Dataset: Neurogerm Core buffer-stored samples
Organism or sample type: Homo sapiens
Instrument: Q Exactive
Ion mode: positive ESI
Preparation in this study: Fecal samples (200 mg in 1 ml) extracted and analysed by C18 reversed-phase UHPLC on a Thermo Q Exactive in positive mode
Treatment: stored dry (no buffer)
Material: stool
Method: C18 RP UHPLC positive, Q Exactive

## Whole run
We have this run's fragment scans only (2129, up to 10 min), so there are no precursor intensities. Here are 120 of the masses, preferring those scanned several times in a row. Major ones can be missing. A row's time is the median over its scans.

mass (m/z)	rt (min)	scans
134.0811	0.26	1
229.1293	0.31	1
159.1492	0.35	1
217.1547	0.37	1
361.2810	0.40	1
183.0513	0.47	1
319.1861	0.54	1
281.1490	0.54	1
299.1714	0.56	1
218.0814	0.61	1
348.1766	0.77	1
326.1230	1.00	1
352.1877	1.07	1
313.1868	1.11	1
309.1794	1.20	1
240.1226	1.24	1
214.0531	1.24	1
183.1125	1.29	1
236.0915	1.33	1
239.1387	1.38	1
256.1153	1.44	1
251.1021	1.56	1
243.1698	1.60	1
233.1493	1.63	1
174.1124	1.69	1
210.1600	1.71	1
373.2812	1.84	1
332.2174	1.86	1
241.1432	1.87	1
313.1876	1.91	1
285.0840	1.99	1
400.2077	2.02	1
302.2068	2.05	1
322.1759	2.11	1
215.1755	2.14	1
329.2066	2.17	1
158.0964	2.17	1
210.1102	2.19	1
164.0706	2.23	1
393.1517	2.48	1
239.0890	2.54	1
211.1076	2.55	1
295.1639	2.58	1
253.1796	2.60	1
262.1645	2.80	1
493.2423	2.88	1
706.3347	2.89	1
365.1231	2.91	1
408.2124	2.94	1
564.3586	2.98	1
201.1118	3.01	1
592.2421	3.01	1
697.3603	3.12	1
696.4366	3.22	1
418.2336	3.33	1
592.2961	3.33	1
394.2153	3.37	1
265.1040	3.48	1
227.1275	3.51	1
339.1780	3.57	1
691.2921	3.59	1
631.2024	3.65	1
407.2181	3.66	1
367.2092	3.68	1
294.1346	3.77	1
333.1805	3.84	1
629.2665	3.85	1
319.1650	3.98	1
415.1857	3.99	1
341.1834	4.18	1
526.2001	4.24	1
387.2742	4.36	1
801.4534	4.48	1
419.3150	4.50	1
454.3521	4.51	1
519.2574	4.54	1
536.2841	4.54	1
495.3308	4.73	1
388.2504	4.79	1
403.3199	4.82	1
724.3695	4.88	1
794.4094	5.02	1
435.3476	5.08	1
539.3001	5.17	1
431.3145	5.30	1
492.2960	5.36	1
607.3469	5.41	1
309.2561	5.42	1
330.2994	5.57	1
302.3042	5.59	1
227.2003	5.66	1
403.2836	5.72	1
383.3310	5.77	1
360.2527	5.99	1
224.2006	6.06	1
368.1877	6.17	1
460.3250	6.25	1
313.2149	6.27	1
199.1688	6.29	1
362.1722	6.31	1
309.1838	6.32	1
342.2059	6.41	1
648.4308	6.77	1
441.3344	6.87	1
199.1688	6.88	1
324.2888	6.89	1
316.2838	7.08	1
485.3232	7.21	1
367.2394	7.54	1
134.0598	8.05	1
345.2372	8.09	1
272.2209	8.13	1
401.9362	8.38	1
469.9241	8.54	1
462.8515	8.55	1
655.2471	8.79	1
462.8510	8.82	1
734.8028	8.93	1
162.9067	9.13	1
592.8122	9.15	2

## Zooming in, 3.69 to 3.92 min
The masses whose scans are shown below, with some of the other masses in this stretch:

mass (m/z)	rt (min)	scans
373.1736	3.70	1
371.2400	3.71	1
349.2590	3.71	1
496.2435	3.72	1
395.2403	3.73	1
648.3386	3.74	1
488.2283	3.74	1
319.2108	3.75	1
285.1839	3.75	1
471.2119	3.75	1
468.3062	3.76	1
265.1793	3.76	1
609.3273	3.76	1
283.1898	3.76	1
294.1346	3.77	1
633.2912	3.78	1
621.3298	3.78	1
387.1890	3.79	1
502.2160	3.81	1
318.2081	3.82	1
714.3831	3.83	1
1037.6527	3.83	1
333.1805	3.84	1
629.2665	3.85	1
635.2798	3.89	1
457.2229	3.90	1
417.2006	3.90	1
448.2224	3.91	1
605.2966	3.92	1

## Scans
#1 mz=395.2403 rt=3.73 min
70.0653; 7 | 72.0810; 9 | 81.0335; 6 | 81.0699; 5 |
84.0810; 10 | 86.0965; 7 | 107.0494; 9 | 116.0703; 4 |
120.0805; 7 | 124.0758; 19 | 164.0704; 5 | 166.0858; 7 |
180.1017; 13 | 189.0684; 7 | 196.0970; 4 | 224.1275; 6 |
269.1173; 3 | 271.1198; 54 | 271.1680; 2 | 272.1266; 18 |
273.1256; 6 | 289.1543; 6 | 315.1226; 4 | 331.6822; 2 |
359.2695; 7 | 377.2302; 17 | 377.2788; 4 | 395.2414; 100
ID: Losses from the precursor: H2O to 377.2302. Low-mass fragments fit 124.0758 C7H10NO+, 120.0805 C8H10N+, 116.0703 C5H10NO2+, 107.0494 C7H7O+, 86.0965 C5H12N+, 84.0810 C5H10N+, 81.0699 C6H9+, 81.0335 C5H5O+, 72.0810 C4H10N+, 70.0653 C4H8N+. Often a marker: 84.0810 (lysine or pipecolate immonium); isomers are possible.

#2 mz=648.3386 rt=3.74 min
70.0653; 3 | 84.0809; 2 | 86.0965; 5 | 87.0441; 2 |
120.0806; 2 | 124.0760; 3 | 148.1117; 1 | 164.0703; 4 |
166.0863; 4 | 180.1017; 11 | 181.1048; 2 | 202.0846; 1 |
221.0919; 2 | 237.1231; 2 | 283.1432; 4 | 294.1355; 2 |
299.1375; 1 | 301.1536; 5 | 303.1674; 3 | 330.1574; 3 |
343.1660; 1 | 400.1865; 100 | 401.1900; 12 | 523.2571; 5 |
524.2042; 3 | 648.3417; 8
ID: Ion formula probably C35H46N5O7+. Confidence 0.53.
Peak assignments:
86.0965 C5H12N+
164.0703 C9H10NO2+
166.0863 C9H12NO2+
180.1017 C10H14NO2+
301.1536 C17H21N2O3+
400.1865 C21H26N3O5+
648.3417 C35H46N5O7+ (precursor)

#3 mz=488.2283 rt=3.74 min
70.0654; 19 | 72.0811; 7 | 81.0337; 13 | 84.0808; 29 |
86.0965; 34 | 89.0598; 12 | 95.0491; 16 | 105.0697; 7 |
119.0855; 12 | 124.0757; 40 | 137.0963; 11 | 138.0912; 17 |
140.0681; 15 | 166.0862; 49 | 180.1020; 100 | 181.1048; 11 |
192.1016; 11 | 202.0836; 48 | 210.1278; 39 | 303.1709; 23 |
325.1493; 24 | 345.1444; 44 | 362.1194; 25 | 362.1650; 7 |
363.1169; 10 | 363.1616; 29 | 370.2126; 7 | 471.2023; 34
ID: Losses from the precursor: NH3 to 471.2023. Low-mass fragments fit 138.0912 C8H12NO+, 137.0963 C9H13O+, 124.0757 C7H10NO+, 119.0855 C9H11+, 105.0697 C8H9+, 95.0491 C6H7O+, 89.0598 C4H9O2+, 86.0965 C5H12N+, 84.0808 C5H10N+, 81.0337 C5H5O+, 72.0811 C4H10N+, 70.0654 C4H8N+. Often a marker: 86.0965 (leucine or isoleucine immonium), 84.0808 (lysine or pipecolate immonium), 70.0654 (proline immonium); isomers are possible. Ranked ion formulas (unconfirmed): C21H39NNaO8S+ 0.12.

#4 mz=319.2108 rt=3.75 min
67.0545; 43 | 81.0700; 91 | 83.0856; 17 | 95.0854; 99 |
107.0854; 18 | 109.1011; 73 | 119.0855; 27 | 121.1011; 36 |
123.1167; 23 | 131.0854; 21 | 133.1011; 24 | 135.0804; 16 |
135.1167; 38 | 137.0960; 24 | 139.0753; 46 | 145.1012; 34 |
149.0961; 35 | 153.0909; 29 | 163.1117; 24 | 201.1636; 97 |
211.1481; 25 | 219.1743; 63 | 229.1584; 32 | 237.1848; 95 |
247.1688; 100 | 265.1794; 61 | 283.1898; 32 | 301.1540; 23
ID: Likely formula C16H30O6 ([M+H]+, ion C16H31O6+). Confidence 0.99.
Ranked candidates for C16H30O6 [M+H]+:
7,8-dihydroxyhexadecanedioic acid, O=C(O)CCCCCCCC(O)C(O)CCCCCC(=O)O: 23%
not listed: 77%
Peak assignments:
67.0545 C5H7+
81.0700 C6H9+
83.0856 C6H11+
95.0854 C7H11+
107.0854 C8H11+
109.1011 C8H13+
119.0855 C9H11+
121.1011 C9H13+
123.1167 C9H15+
131.0854 C10H11+
133.1011 C10H13+
135.0804 C9H11O+
135.1167 C10H15+
137.0960 C9H13O+
139.0753 C8H11O2+
145.1012 C11H13+
149.0961 C10H13O+
153.0909 C9H13O2+
163.1117 C11H15O+
201.1636 C15H21+
219.1743 C15H23O+
229.1584 C16H21O+
237.1848 C15H25O2+
247.1688 C16H23O2+
265.1794 C16H25O3+
283.1898 C16H27O4+

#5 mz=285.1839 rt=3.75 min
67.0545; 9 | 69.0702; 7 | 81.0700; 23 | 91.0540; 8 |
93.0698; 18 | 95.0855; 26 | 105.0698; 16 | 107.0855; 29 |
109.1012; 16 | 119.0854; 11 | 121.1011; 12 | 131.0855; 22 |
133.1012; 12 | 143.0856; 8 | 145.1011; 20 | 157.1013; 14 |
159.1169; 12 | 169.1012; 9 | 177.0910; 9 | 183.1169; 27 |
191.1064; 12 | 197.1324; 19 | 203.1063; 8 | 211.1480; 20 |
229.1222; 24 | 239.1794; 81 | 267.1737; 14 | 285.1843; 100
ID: Ion formula C19H25O2+; adduct and structure open. Confidence 1.00.
Peak assignments:
67.0545 C5H7+
69.0702 C5H9+
81.0700 C6H9+
91.0540 C7H7+
93.0698 C7H9+
95.0855 C7H11+
105.0698 C8H9+
107.0855 C8H11+
109.1012 C8H13+
119.0854 C9H11+
121.1011 C9H13+
131.0855 C10H11+
133.1012 C10H13+
143.0856 C11H11+
145.1011 C11H13+
157.1013 C12H13+
159.1169 C12H15+
169.1012 C13H13+
177.0910 C11H13O2+
183.1169 C14H15+
191.1064 C12H15O2+
197.1324 C15H17+
203.1063 C13H15O2+
211.1480 C16H19+
229.1222 C15H17O2+
239.1794 C18H23+
267.1737 C19H23O+
285.1843 C19H25O2+ (precursor)

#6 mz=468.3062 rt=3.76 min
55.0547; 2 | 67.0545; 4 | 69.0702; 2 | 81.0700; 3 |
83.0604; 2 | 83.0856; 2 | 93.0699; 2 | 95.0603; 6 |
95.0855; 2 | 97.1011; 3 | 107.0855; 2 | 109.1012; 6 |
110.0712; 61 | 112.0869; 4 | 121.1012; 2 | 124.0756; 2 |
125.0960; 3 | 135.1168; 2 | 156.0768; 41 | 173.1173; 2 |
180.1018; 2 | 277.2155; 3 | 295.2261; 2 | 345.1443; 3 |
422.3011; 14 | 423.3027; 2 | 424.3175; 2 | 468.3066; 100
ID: Likely formula C24H41N3O6 ([M+H]+, ion C24H42N3O6+). Confidence 0.95.
Peak assignments:
67.0545 C5H7+
81.0700 C6H9+
93.0699 C7H9+
95.0603 C5H7N2+
95.0855 C7H11+
97.1011 C7H13+
109.1012 C8H13+
110.0712 C5H8N3+
112.0869 C5H10N3+
125.0960 C8H13O+
156.0768 C6H10N3O2+
277.2155 C18H29O2+
422.3011 C23H40N3O4+
468.3066 C24H42N3O6+ (precursor)

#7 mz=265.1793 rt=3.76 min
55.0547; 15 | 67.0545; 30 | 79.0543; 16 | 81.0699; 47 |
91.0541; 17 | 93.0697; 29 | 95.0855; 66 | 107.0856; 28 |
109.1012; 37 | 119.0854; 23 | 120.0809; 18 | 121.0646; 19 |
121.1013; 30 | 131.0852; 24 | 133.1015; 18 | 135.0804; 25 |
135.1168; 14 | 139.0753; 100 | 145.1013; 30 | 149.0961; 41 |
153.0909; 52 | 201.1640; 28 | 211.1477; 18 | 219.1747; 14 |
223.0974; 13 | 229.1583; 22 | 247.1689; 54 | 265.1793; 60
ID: Precursor ion composition C16H25O3+; no structure assigned.
Peak assignments:
55.0547 C4H7+
67.0545 C5H7+
79.0543 C6H7+
81.0699 C6H9+
91.0541 C7H7+
93.0697 C7H9+
95.0855 C7H11+
107.0856 C8H11+
109.1012 C8H13+
119.0854 C9H11+
121.0646 C8H9O+
121.1013 C9H13+
131.0852 C10H11+
133.1015 C10H13+
135.0804 C9H11O+
135.1168 C10H15+
139.0753 C8H11O2+
145.1013 C11H13+
149.0961 C10H13O+
153.0909 C9H13O2+
201.1640 C15H21+
211.1477 C16H19+
219.1747 C15H23O+
229.1583 C16H21O+
247.1689 C16H23O2+
265.1793 C16H25O3+ (precursor)

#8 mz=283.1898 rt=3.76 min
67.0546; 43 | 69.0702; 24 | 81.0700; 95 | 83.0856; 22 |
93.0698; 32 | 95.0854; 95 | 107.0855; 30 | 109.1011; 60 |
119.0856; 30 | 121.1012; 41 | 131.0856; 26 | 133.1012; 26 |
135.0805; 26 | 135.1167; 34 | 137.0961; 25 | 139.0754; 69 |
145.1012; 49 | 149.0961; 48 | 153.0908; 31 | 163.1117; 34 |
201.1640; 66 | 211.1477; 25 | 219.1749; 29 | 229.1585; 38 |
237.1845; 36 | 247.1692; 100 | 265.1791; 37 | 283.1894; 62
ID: Appears at about the same time as scan 4, and together they fit one molecule, C16H30O6, as [M+H]+ there and [M+H-2H2O]+ here. From this scan alone: Losses from the precursor: H2O to 265.1791, 2 H2O to 247.1692, CH2O2 to 237.1845, 3 H2O to 229.1585. Low-mass fragments fit 163.1117 C11H15O+, 149.0961 C10H13O+, 137.0961 C9H13O+, 135.1167 C10H15+, 135.0805 C9H11O+, 133.1012 C10H13+, 121.1012 C9H13+, 119.0856 C9H11+, 109.1011 C8H13+, 107.0855 C8H11+, 95.0854 C7H11+, 93.0698 C7H9+, 83.0856 C6H11+, 81.0700 C6H9+, 69.0702 C5H9+, 67.0546 C5H7+.

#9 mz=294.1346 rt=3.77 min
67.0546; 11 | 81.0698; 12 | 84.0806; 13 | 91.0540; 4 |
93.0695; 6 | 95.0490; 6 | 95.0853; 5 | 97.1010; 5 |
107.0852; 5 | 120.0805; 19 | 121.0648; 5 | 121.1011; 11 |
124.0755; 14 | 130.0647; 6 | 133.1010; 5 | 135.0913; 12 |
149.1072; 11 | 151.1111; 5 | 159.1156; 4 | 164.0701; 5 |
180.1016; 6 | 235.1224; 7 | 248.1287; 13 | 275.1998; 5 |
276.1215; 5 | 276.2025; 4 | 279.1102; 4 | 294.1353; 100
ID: Ion formula probably C15H20NO5+. Confidence 0.53.
Peak assignments:
67.0546 C5H7+
81.0698 C6H9+
84.0806 C5H10N+
91.0540 C7H7+
93.0695 C7H9+
95.0490 C6H7O+
95.0853 C7H11+
97.1010 C7H13+
107.0852 C8H11+
120.0805 C8H10N+
121.0648 C8H9O+
121.1011 C9H13+
124.0755 C7H10NO+
130.0647 C9H8N+
133.1010 C10H13+
151.1111 C10H15O+
164.0701 C9H10NO2+
180.1016 C10H14NO2+
248.1287 C14H18NO3+
276.1215 C15H18NO4+
279.1102 C14H17NO5+•
294.1353 C15H20NO5+ (precursor)

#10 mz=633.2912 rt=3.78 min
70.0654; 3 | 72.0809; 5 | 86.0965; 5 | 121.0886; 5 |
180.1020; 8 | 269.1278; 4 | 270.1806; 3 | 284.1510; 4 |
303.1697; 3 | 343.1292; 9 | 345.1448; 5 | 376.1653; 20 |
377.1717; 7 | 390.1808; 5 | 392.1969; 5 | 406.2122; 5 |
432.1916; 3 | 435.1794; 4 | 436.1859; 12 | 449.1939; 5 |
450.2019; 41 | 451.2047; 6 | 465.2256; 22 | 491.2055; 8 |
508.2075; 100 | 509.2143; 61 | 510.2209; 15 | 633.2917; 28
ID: Ion formula probably C34H41N4O8+. Confidence 0.59.
Peak assignments:
72.0809 C4H10N+
86.0965 C5H12N+
180.1020 C10H14NO2+
343.1292 C18H19N2O5+
345.1448 C18H21N2O5+
376.1653 C22H22N3O3+
377.1717 C19H25N2O6+
390.1808 C23H24N3O3+
392.1969 C23H26N3O3+
406.2122 C24H28N3O3+
436.1859 C24H26N3O5+
450.2019 C25H28N3O5+
491.2055 C29H31O7+
508.2075 C27H30N3O7+
509.2143 C29H33O8+
510.2209 C27H32N3O7+
633.2917 C34H41N4O8+ (precursor)

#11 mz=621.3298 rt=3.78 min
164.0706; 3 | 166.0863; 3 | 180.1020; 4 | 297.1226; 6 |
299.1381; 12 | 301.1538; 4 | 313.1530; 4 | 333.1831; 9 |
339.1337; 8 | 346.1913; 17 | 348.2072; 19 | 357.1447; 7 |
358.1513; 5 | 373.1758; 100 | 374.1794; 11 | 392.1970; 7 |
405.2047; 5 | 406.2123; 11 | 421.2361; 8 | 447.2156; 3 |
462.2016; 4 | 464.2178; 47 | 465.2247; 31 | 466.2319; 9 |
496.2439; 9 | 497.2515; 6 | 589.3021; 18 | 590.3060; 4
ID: Ion formula probably C34H45N4O7+. Confidence 0.74.
Peak assignments:
297.1226 C17H17N2O3+
299.1381 C17H19N2O3+
301.1538 C17H21N2O3+
313.1530 C18H21N2O3+
339.1337 C19H19N2O4+
346.1913 C22H24N3O+
348.2072 C22H26N3O+
357.1447 C19H21N2O5+
373.1758 C20H25N2O5+
392.1970 C23H26N3O3+
405.2047 C26H29O4+
406.2123 C24H28N3O3+
421.2361 C27H33O4+
462.2016 C26H28N3O5+
464.2178 C26H30N3O5+
466.2319 C26H32N3O5+
496.2439 C27H34N3O6+
589.3021 C33H41N4O6+

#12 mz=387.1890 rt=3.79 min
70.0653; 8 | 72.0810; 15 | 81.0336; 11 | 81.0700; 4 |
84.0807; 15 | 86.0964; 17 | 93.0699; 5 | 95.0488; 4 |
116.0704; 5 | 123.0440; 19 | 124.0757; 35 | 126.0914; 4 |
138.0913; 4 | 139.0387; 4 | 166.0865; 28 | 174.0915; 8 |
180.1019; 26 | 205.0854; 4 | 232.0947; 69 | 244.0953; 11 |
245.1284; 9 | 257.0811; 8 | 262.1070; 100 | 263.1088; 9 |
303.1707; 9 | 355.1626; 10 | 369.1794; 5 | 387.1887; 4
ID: Low-mass fragments fit 124.0757 C7H10NO+, 123.0440 C7H7O2+, 86.0964 C5H12N+, 84.0807 C5H10N+, 81.0336 C5H5O+, 72.0810 C4H10N+, 70.0653 C4H8N+. Often a marker: 86.0964 (leucine or isoleucine immonium); isomers are possible. Ranked ion formulas (unconfirmed): C19H28N2NaO5+ 0.13.

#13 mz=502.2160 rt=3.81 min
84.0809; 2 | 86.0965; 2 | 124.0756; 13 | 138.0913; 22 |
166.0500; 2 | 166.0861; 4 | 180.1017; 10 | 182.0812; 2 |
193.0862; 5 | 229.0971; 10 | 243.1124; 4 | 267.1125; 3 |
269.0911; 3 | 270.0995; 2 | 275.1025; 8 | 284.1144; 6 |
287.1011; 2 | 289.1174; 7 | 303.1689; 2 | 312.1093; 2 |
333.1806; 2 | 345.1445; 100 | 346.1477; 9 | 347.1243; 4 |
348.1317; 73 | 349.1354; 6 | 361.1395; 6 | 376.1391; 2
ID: Low-mass fragments fit 138.0913 C8H12NO+, 124.0756 C7H10NO+.

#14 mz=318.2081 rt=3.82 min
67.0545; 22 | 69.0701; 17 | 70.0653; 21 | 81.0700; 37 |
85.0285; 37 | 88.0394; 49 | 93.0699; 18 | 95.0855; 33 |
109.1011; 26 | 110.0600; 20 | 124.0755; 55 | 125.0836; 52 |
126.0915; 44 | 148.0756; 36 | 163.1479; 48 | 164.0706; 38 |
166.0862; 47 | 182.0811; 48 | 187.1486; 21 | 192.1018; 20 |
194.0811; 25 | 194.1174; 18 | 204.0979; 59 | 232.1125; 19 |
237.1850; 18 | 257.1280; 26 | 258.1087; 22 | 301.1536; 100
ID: Low-mass fragments fit 163.1479 C12H19+, 126.0915 C7H12NO+, 110.0600 C6H8NO+, 109.1011 C8H13+, 95.0855 C7H11+, 93.0699 C7H9+, 88.0394 C3H6NO2+, 85.0285 C4H5O2+, 81.0700 C6H9+, 70.0653 C4H8N+, 69.0701 C5H9+, 67.0545 C5H7+. Often a marker: 70.0653 (proline immonium); isomers are possible.

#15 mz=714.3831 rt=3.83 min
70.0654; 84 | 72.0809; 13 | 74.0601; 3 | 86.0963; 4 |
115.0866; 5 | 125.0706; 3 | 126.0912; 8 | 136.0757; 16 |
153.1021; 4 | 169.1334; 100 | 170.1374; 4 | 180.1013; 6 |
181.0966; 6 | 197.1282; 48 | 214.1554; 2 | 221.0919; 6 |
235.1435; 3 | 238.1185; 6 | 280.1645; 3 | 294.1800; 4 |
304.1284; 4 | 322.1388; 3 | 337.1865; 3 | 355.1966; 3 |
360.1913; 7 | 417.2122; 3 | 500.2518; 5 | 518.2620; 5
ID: Likely formula C35H51N7O9 ([M+H]+, ion C35H52N7O9+). Confidence 0.99.
Peak assignments:
70.0654 C4H8N+
72.0809 C4H10N+
115.0866 C5H11N2O+
126.0912 C7H12NO+
136.0757 C8H10NO+
169.1334 C9H17N2O+
180.1013 C10H14NO2+
181.0966 C9H13N2O2+
197.1282 C10H17N2O2+
221.0919 C11H13N2O3+
238.1185 C11H16N3O3+

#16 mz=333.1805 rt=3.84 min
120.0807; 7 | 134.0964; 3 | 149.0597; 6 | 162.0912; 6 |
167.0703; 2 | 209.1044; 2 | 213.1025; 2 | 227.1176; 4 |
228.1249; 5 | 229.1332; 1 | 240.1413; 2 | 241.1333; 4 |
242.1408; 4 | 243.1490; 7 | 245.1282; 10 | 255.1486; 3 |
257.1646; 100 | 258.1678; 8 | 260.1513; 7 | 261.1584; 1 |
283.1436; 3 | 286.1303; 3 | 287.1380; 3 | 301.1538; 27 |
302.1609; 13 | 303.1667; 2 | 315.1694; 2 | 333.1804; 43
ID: Likely formula C18H24N2O4 ([M+H]+, ion C18H25N2O4+). Confidence 0.98.
Peak assignments:
120.0807 C8H10N+
149.0597 C9H9O2+
162.0912 C10H12NO+
227.1176 C14H15N2O+
241.1333 C15H17N2O+
243.1490 C15H19N2O+
245.1282 C14H17N2O2+
257.1646 C16H21N2O+
301.1538 C17H21N2O3+
302.1609 C17H22N2O3+•
333.1804 C18H25N2O4+ (precursor)

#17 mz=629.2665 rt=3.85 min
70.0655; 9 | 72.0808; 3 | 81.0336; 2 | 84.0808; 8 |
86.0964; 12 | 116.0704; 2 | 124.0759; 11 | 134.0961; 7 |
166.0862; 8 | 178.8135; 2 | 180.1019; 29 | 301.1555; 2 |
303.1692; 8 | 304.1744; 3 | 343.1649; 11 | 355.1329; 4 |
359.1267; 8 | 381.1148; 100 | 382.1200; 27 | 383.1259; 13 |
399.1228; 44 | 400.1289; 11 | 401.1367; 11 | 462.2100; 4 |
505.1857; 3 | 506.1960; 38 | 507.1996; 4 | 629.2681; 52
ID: Low-mass fragments fit 134.0961 C9H12N+, 124.0759 C7H10NO+, 86.0964 C5H12N+, 84.0808 C5H10N+, 70.0655 C4H8N+.

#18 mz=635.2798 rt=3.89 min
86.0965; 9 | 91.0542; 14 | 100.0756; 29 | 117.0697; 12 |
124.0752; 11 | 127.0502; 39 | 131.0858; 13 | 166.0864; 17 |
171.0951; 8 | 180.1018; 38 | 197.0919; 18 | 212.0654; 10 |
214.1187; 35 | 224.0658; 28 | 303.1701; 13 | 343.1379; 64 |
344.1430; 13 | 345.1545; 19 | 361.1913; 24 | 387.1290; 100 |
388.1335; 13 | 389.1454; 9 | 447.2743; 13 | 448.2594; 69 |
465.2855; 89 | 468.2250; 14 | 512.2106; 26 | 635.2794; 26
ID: Low-mass fragments fit 131.0858 C10H11+, 127.0502 C5H7N2O2+, 117.0697 C9H9+, 100.0756 C5H10NO+, 91.0542 C7H7+, 86.0965 C5H12N+.

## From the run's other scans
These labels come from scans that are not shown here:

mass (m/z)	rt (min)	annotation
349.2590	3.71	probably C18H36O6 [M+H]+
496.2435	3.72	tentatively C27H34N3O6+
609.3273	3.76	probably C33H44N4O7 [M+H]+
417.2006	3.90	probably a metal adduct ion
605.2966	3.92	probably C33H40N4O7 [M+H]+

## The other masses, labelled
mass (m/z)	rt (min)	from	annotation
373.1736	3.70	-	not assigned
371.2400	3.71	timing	probably [M+Na]+ of the molecule that gives 349.2590 (C18H36O6)
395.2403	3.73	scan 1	not assigned
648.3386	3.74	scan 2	tentatively C35H46N5O7+
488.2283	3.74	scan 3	not assigned
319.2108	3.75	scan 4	probably C16H30O6 [M+H]+
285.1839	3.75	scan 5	C19H25O2+
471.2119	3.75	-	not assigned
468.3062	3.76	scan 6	probably C24H41N3O6 [M+H]+
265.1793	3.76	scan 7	C16H25O3+
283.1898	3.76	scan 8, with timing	probably [M+H-2H2O]+ of the molecule that gives 319.2108 (C16H30O6)
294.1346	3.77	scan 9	tentatively C15H20NO5+
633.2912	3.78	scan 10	tentatively C34H41N4O8+
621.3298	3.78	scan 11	tentatively C34H45N4O7+
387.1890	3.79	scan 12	not assigned
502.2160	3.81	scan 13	not assigned
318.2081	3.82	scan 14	not assigned
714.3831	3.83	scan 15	probably C35H51N7O9 [M+H]+
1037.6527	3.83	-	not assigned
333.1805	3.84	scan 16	probably C18H24N2O4 [M+H]+
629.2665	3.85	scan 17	not assigned
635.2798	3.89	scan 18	not assigned
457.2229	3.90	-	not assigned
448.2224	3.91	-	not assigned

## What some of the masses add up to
- At 3.71 min, 2 masses probably come from one molecule, C18H36O6: 349.2590 [M+H]+ and 371.2400 [M+Na]+.
- At 3.75 min, 2 masses probably come from one molecule, C16H30O6: 319.2108 [M+H]+ and 283.1898 [M+H-2H2O]+.